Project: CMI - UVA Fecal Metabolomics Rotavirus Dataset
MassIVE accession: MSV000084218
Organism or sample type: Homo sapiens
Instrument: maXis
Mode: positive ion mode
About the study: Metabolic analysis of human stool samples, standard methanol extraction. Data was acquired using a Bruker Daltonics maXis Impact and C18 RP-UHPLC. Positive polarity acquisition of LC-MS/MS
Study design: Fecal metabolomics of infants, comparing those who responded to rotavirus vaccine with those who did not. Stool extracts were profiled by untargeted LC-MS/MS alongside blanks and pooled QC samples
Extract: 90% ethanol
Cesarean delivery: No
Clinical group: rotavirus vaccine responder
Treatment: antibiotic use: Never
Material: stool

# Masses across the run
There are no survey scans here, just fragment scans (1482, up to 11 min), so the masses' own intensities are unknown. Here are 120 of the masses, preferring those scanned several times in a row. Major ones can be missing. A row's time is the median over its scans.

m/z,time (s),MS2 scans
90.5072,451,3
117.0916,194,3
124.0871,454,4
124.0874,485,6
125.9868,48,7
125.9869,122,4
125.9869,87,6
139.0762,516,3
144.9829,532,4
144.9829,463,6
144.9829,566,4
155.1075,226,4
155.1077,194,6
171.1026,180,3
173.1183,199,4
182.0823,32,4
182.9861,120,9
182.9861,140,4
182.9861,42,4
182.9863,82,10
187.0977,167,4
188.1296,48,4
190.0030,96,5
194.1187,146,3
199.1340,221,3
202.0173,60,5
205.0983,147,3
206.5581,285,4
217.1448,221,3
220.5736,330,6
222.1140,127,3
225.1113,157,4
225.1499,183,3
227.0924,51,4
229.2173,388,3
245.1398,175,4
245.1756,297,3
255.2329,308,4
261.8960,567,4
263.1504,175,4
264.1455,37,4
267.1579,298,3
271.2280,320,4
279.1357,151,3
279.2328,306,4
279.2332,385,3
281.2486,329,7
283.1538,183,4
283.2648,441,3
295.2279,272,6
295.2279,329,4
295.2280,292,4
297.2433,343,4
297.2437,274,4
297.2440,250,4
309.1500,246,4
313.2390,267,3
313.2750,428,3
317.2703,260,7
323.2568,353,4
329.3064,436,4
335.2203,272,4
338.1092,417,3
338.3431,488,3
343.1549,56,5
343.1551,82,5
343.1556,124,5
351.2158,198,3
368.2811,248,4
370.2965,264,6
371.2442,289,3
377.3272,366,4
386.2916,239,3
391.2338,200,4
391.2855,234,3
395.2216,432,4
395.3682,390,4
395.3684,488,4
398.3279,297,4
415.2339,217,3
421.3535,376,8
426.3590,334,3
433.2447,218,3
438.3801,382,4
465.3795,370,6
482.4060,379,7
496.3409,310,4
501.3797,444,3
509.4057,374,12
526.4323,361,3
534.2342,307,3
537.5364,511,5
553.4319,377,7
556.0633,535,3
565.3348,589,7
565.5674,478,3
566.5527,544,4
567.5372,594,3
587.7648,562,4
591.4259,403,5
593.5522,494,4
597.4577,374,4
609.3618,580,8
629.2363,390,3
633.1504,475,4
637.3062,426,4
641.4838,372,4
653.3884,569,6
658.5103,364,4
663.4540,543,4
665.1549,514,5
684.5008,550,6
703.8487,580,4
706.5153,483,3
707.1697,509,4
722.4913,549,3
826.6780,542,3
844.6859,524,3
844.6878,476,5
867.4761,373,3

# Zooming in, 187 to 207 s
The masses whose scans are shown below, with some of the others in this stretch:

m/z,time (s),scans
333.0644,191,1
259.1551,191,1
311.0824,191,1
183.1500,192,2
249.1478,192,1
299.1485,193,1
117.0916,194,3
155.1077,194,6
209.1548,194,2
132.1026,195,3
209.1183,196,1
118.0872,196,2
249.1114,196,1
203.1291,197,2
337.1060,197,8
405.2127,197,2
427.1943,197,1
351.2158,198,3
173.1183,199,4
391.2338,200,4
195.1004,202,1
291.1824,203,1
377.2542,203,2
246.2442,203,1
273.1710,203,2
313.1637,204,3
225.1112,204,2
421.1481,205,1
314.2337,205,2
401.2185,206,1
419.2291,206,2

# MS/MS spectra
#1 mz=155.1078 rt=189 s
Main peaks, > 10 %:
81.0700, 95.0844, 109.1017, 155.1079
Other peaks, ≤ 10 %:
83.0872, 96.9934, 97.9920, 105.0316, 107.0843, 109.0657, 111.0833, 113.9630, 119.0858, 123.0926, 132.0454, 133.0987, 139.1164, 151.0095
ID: Composition C9H15O2+; not identified further.
Annotated peaks: 81.0700 C6H9+ (C3H6O2 lost); 83.0872 C6H11+ (C3H4O2 lost); 109.0657 C7H9O+ (C2H6O lost); 109.1017 C8H13+ (CH2O2 lost); 119.0858 C9H11+ (2 H2O lost); 155.1079 C9H15O2+ (precursor)

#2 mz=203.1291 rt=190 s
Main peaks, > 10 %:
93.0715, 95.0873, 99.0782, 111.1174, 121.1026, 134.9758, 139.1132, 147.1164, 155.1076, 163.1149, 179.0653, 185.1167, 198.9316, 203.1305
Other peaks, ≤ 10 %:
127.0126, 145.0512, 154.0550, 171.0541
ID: Composition C10H19O4+; not identified further.
Annotated peaks: 93.0715 C7H9+; 111.1174 C8H15+ (C2H4O4 lost); 121.1026 C9H13+; 139.1132 C9H15O+ (CH2O2 + H2O lost); 145.0512 C6H9O4+ (C4H10 lost); 155.1076 C9H15O2+ (CH4O2 lost); 185.1167 C10H17O3+ (H2O lost); 203.1305 C10H19O4+ (precursor)

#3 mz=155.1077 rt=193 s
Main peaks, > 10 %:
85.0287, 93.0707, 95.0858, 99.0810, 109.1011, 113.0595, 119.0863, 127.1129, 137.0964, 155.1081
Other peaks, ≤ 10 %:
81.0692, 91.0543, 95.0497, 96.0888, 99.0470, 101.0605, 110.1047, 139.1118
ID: Composition C9H15O2+; not identified further.
Annotated peaks: 81.0692 C6H9+ (C3H6O2 lost); 85.0287 C4H5O2+ (C5H10 lost); 91.0543 C7H7+; 93.0707 C7H9+ (C2H6O2 lost); 95.0497 C6H7O+ (C3H8O lost); 95.0858 C7H11+ (C2H4O2 lost); 99.0810 C6H11O+ (C3H4O lost); 101.0605 C5H9O2+ (C4H6 lost); 109.1011 C8H13+ (CH2O2 lost); 113.0595 C6H9O2+ (C3H6 lost); 119.0863 C9H11+ (2 H2O lost); 127.1129 C8H15O+ (CO lost); 137.0964 C9H13O+ (H2O lost); 155.1081 C9H15O2+ (precursor)

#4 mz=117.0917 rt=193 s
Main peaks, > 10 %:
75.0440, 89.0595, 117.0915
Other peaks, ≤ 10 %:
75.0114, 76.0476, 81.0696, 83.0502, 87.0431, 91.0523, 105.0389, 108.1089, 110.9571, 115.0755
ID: Ion C6H13O2+, likely [M+H]+ of C6H12O2; structure open.
Candidates for C6H12O2 [M+H]+, with the chance of each: hexanoate, CCCCCC(=O)O, p=0.37; 4-Methylvaleric acid, CC(C)CCC(=O)O, p=0.07; 2-Methylvaleric Acid, CCCC(C)C(=O)O, p=0.04; 2,2-dimethylbutyric acid, CCC(C)(C)C(=O)O, p=0.03; 2-ethylbutyric acid, CCC(CC)C(=O)O, p=0.03; other, p=0.46
Annotated peaks: 75.0440 C3H7O2+ (C3H6 lost); 83.0502 C5H7O+; 87.0431 C4H7O2+ (C2H6 lost); 89.0595 C4H9O2+ (C2H4 lost); 117.0915 C6H13O2+ (precursor)

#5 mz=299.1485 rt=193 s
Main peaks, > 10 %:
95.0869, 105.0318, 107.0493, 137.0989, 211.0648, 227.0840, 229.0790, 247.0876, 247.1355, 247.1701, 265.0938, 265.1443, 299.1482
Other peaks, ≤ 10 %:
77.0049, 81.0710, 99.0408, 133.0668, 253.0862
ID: By mass alone: 95.0869 C7H11+, 81.0710 C6H9+.

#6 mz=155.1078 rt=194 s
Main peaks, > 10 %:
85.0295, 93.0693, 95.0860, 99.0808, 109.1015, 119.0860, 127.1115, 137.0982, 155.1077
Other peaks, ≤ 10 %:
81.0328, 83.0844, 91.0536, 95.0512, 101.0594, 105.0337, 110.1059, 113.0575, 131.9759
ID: Composition C9H15O2+; not identified further.
Annotated peaks: 81.0328 C5H5O+ (C4H10O lost); 85.0295 C4H5O2+ (C5H10 lost); 91.0536 C7H7+; 93.0693 C7H9+ (C2H6O2 lost); 95.0860 C7H11+ (C2H4O2 lost); 99.0808 C6H11O+ (C3H4O lost); 101.0594 C5H9O2+ (C4H6 lost); 109.1015 C8H13+ (CH2O2 lost); 119.0860 C9H11+ (2 H2O lost); 127.1115 C8H15O+ (CO lost); 155.1077 C9H15O2+ (precursor)

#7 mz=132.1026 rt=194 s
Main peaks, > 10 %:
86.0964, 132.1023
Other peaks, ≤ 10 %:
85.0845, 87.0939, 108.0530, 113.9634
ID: Ion C6H14NO2+, likely [M+H]+ of C6H13NO2; structure open. Likely class: Carboxylic acids and derivatives.
Candidates for C6H13NO2 [M+H]+, with the chance of each: 2-(propylamino)propanoic acid, CCCNC(C)C(=O)O, p=0.07; Leucine, CC(C)CC(N)C(=O)O, p=0.07; other, p=0.86
Annotated peaks: 86.0964 C5H12N+ (CH2O2 lost); 132.1023 C6H14NO2+ (precursor)

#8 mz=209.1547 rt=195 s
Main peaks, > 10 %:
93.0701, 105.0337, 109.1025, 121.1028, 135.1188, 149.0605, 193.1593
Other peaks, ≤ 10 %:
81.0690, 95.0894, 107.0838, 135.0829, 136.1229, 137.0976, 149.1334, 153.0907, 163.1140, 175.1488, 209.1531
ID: Ion formula probably C13H21O2+.

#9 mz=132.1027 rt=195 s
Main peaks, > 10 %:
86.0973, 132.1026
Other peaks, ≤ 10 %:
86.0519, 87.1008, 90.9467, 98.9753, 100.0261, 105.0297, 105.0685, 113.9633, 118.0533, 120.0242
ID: Ion C6H14NO2+, likely [M+H]+ of C6H13NO2; structure open. Likely class: Carboxylic acids and derivatives. This scan alone may not settle the call.
Candidates for C6H13NO2 [M+H]+, with the chance of each: 2-(propylamino)propanoic acid, CCCNC(C)C(=O)O, p=0.09; Leucine, CC(C)CC(N)C(=O)O, p=0.08; other, p=0.83
Annotated peaks: 86.0973 C5H12N+ (CH2O2 lost); 132.1026 C6H14NO2+ (precursor)

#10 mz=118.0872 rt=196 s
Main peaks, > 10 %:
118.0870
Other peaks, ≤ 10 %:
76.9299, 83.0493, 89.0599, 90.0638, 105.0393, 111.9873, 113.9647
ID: Composition C5H12NO2+; not identified further.

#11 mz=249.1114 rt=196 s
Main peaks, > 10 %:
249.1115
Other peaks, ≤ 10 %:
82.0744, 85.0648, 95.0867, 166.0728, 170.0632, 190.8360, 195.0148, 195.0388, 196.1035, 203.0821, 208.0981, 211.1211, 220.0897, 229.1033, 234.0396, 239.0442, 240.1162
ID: Ion formula probably C12H18NaO4+. This scan alone may not settle the call.

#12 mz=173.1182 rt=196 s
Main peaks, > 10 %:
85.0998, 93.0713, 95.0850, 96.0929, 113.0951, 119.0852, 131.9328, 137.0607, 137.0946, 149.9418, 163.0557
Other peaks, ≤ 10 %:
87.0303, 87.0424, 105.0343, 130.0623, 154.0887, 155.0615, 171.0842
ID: Composition C9H17O3+; not identified further.
Candidates for C9H16O3 [M+H]+, with the chance of each: Prelactone B, CC(C)C1OC(=O)CC(O)C1C, p=0.14; 1-(1,2-dihydroxy-4-methylcyclohexyl)ethanone, CC(=O)C1(O)CCC(C)CC1O, p=0.04; other, p=0.82
Annotated peaks: 93.0713 C7H9+; 95.0850 C7H11+ (C2H6O3 lost); 119.0852 C9H11+ (3 H2O lost)

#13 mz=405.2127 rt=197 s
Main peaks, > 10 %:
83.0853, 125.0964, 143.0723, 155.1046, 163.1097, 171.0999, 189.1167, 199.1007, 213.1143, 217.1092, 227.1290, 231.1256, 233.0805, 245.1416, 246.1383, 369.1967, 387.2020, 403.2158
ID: Composition C19H33O9+; not identified further. This scan alone may not settle the call.

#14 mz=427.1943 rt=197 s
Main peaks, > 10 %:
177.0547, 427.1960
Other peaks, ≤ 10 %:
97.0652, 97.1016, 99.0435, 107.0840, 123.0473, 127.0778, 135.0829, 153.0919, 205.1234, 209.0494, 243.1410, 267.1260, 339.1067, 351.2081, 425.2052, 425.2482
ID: Ion formula probably C19H32NaO9+. This ion alone may not settle the call.

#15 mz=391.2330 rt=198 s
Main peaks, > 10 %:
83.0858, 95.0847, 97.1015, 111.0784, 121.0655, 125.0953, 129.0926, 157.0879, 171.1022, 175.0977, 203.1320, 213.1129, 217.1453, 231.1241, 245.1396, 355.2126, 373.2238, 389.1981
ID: Ion formula probably C19H35O8+.
Annotated peaks: 83.0858 C6H11+; 95.0847 C7H11+; 97.1015 C7H13+; 121.0655 C8H9O+; 125.0953 C8H13O+; 129.0926 C7H13O2+; 171.1022 C9H15O3+; 175.0977 C8H15O4+; 213.1129 C11H17O4+; 217.1453 C11H21O4+; 231.1241 C11H19O5+; 245.1396 C12H21O5+; 355.2126 C19H31O6+ (2 H2O lost); 373.2238 C19H33O7+ (H2O lost)

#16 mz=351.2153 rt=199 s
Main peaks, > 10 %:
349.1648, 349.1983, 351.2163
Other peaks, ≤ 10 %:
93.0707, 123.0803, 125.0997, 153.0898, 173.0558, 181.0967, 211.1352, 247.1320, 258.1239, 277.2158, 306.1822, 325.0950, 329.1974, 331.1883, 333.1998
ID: Ion formula probably C18H32NaO5+. This scan alone may not settle the call.

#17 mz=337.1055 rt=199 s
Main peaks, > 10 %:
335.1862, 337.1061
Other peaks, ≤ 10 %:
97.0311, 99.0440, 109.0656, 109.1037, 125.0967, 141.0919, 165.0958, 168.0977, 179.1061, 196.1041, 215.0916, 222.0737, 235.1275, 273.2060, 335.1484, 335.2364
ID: Composition C18H18NaO5+; not identified further. This ion alone may not settle the call.

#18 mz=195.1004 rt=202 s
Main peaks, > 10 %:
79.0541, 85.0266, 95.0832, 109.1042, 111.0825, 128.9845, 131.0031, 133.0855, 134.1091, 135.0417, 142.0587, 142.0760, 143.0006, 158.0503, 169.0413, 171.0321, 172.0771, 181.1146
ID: Not annotated.

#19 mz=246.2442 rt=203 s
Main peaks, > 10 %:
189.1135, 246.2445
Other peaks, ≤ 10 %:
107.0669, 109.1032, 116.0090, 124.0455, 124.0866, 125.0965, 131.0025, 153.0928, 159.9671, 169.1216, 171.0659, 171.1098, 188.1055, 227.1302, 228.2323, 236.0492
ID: Ion formula probably C14H32NO2+.

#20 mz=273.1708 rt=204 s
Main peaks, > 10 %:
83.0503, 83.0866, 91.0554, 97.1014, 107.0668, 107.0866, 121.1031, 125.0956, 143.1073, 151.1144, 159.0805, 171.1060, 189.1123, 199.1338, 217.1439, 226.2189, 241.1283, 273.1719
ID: Ion formula probably C14H25O5+. This scan alone may not settle the call.

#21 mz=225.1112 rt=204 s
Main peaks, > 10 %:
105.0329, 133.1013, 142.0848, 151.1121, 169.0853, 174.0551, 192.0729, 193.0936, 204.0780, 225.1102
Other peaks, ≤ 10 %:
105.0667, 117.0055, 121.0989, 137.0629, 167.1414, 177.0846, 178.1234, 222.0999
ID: By mass alone: 133.1013 C10H13+.

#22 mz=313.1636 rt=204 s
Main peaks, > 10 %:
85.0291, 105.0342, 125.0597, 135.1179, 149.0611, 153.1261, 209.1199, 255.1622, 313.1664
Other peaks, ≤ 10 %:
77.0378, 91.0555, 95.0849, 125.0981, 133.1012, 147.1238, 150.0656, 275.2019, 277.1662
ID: By mass alone: 147.1238 C5H15N4O+, 135.1179 C10H15+, 91.0555 C7H7+, 85.0291 C4H5O2+.

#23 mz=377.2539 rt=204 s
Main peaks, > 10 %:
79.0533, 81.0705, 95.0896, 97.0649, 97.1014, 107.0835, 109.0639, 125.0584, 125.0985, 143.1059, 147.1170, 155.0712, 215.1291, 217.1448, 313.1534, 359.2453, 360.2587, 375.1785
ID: Ion formula probably C19H37O7+.
Annotated peaks: 79.0533 C6H7+; 81.0705 C6H9+; 97.0649 C6H9O+; 97.1014 C7H13+; 109.0639 C7H9O+; 143.1059 C8H15O2+; 147.1170 C11H15+; 155.0712 C8H11O3+; 215.1291 C11H19O4+; 217.1448 C11H21O4+; 359.2453 C19H35O6+ (H2O lost)

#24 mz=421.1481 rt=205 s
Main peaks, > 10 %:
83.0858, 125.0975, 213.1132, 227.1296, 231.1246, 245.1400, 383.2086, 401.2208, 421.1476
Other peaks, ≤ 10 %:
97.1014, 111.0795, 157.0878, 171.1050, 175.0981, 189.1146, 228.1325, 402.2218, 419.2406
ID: Ion C19H26NaO9+, likely [M+Na]+ of C19H26O9; structure open. Likely class: Benzene and substituted derivatives. This ion alone may not settle the call.
Annotated peaks: 83.0858 C6H11+; 97.1014 C7H13+; 111.0795 C5H12NaO+; 125.0975 C8H13O+; 157.0878 C8H13O3+; 175.0981 C8H15O4+; 213.1132 C11H17O4+; 227.1296 C12H19O4+; 231.1246 C11H19O5+; 245.1400 C12H21O5+; 421.1476 C19H26NaO9+ (precursor)

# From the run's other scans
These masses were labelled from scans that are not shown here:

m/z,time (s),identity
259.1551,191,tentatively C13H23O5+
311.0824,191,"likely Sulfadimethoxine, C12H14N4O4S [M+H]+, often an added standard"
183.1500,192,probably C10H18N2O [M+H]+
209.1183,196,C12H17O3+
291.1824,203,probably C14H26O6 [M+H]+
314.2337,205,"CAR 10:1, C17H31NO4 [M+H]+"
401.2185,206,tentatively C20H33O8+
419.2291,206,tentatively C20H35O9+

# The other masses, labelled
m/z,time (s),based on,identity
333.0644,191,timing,"probably [M+Na]+ of the molecule that gives 311.0824 (likely Sulfadimethoxine), often an added standard"
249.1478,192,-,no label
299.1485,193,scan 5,no label
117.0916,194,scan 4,probably C6H12O2 [M+H]+
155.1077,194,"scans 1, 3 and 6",C9H15O2+
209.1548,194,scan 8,tentatively C13H21O2+
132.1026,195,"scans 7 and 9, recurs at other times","probably C6H13NO2 [M+H]+ (perhaps background, or a peak's tail)"
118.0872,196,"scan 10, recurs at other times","probably C5H12NO2+ (perhaps background, or a peak's tail)"
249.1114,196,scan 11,tentatively C12H18NaO4+
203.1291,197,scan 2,C10H19O4+
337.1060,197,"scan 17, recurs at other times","probably C18H18NaO5+ (perhaps background, or a peak's tail)"
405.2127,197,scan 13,probably C19H33O9+
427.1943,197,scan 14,tentatively C19H32NaO9+
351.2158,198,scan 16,tentatively C18H32NaO5+
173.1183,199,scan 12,C9H17O3+
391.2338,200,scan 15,tentatively C19H35O8+
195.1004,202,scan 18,no label
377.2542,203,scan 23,tentatively C19H37O7+
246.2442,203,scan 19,tentatively C14H32NO2+
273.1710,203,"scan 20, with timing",probably [M+H-H2O]+ of the molecule that gives 291.1824 (C14H26O6)
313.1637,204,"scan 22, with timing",probably [M+Na]+ of the molecule that gives 291.1824 (C14H26O6)
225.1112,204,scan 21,no label
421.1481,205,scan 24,probably C19H26O9 [M+Na]+

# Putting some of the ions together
- At 191 s, 2 masses probably come from one molecule, likely Sulfadimethoxine (C12H14N4O4S), often an added standard: 311.0824 [M+H]+ and 333.0644 [M+Na]+.
- At 203 s, 3 masses probably come from one molecule, C14H26O6: 291.1824 [M+H]+, 313.1637 [M+Na]+ and 273.1710 [M+H-H2O]+.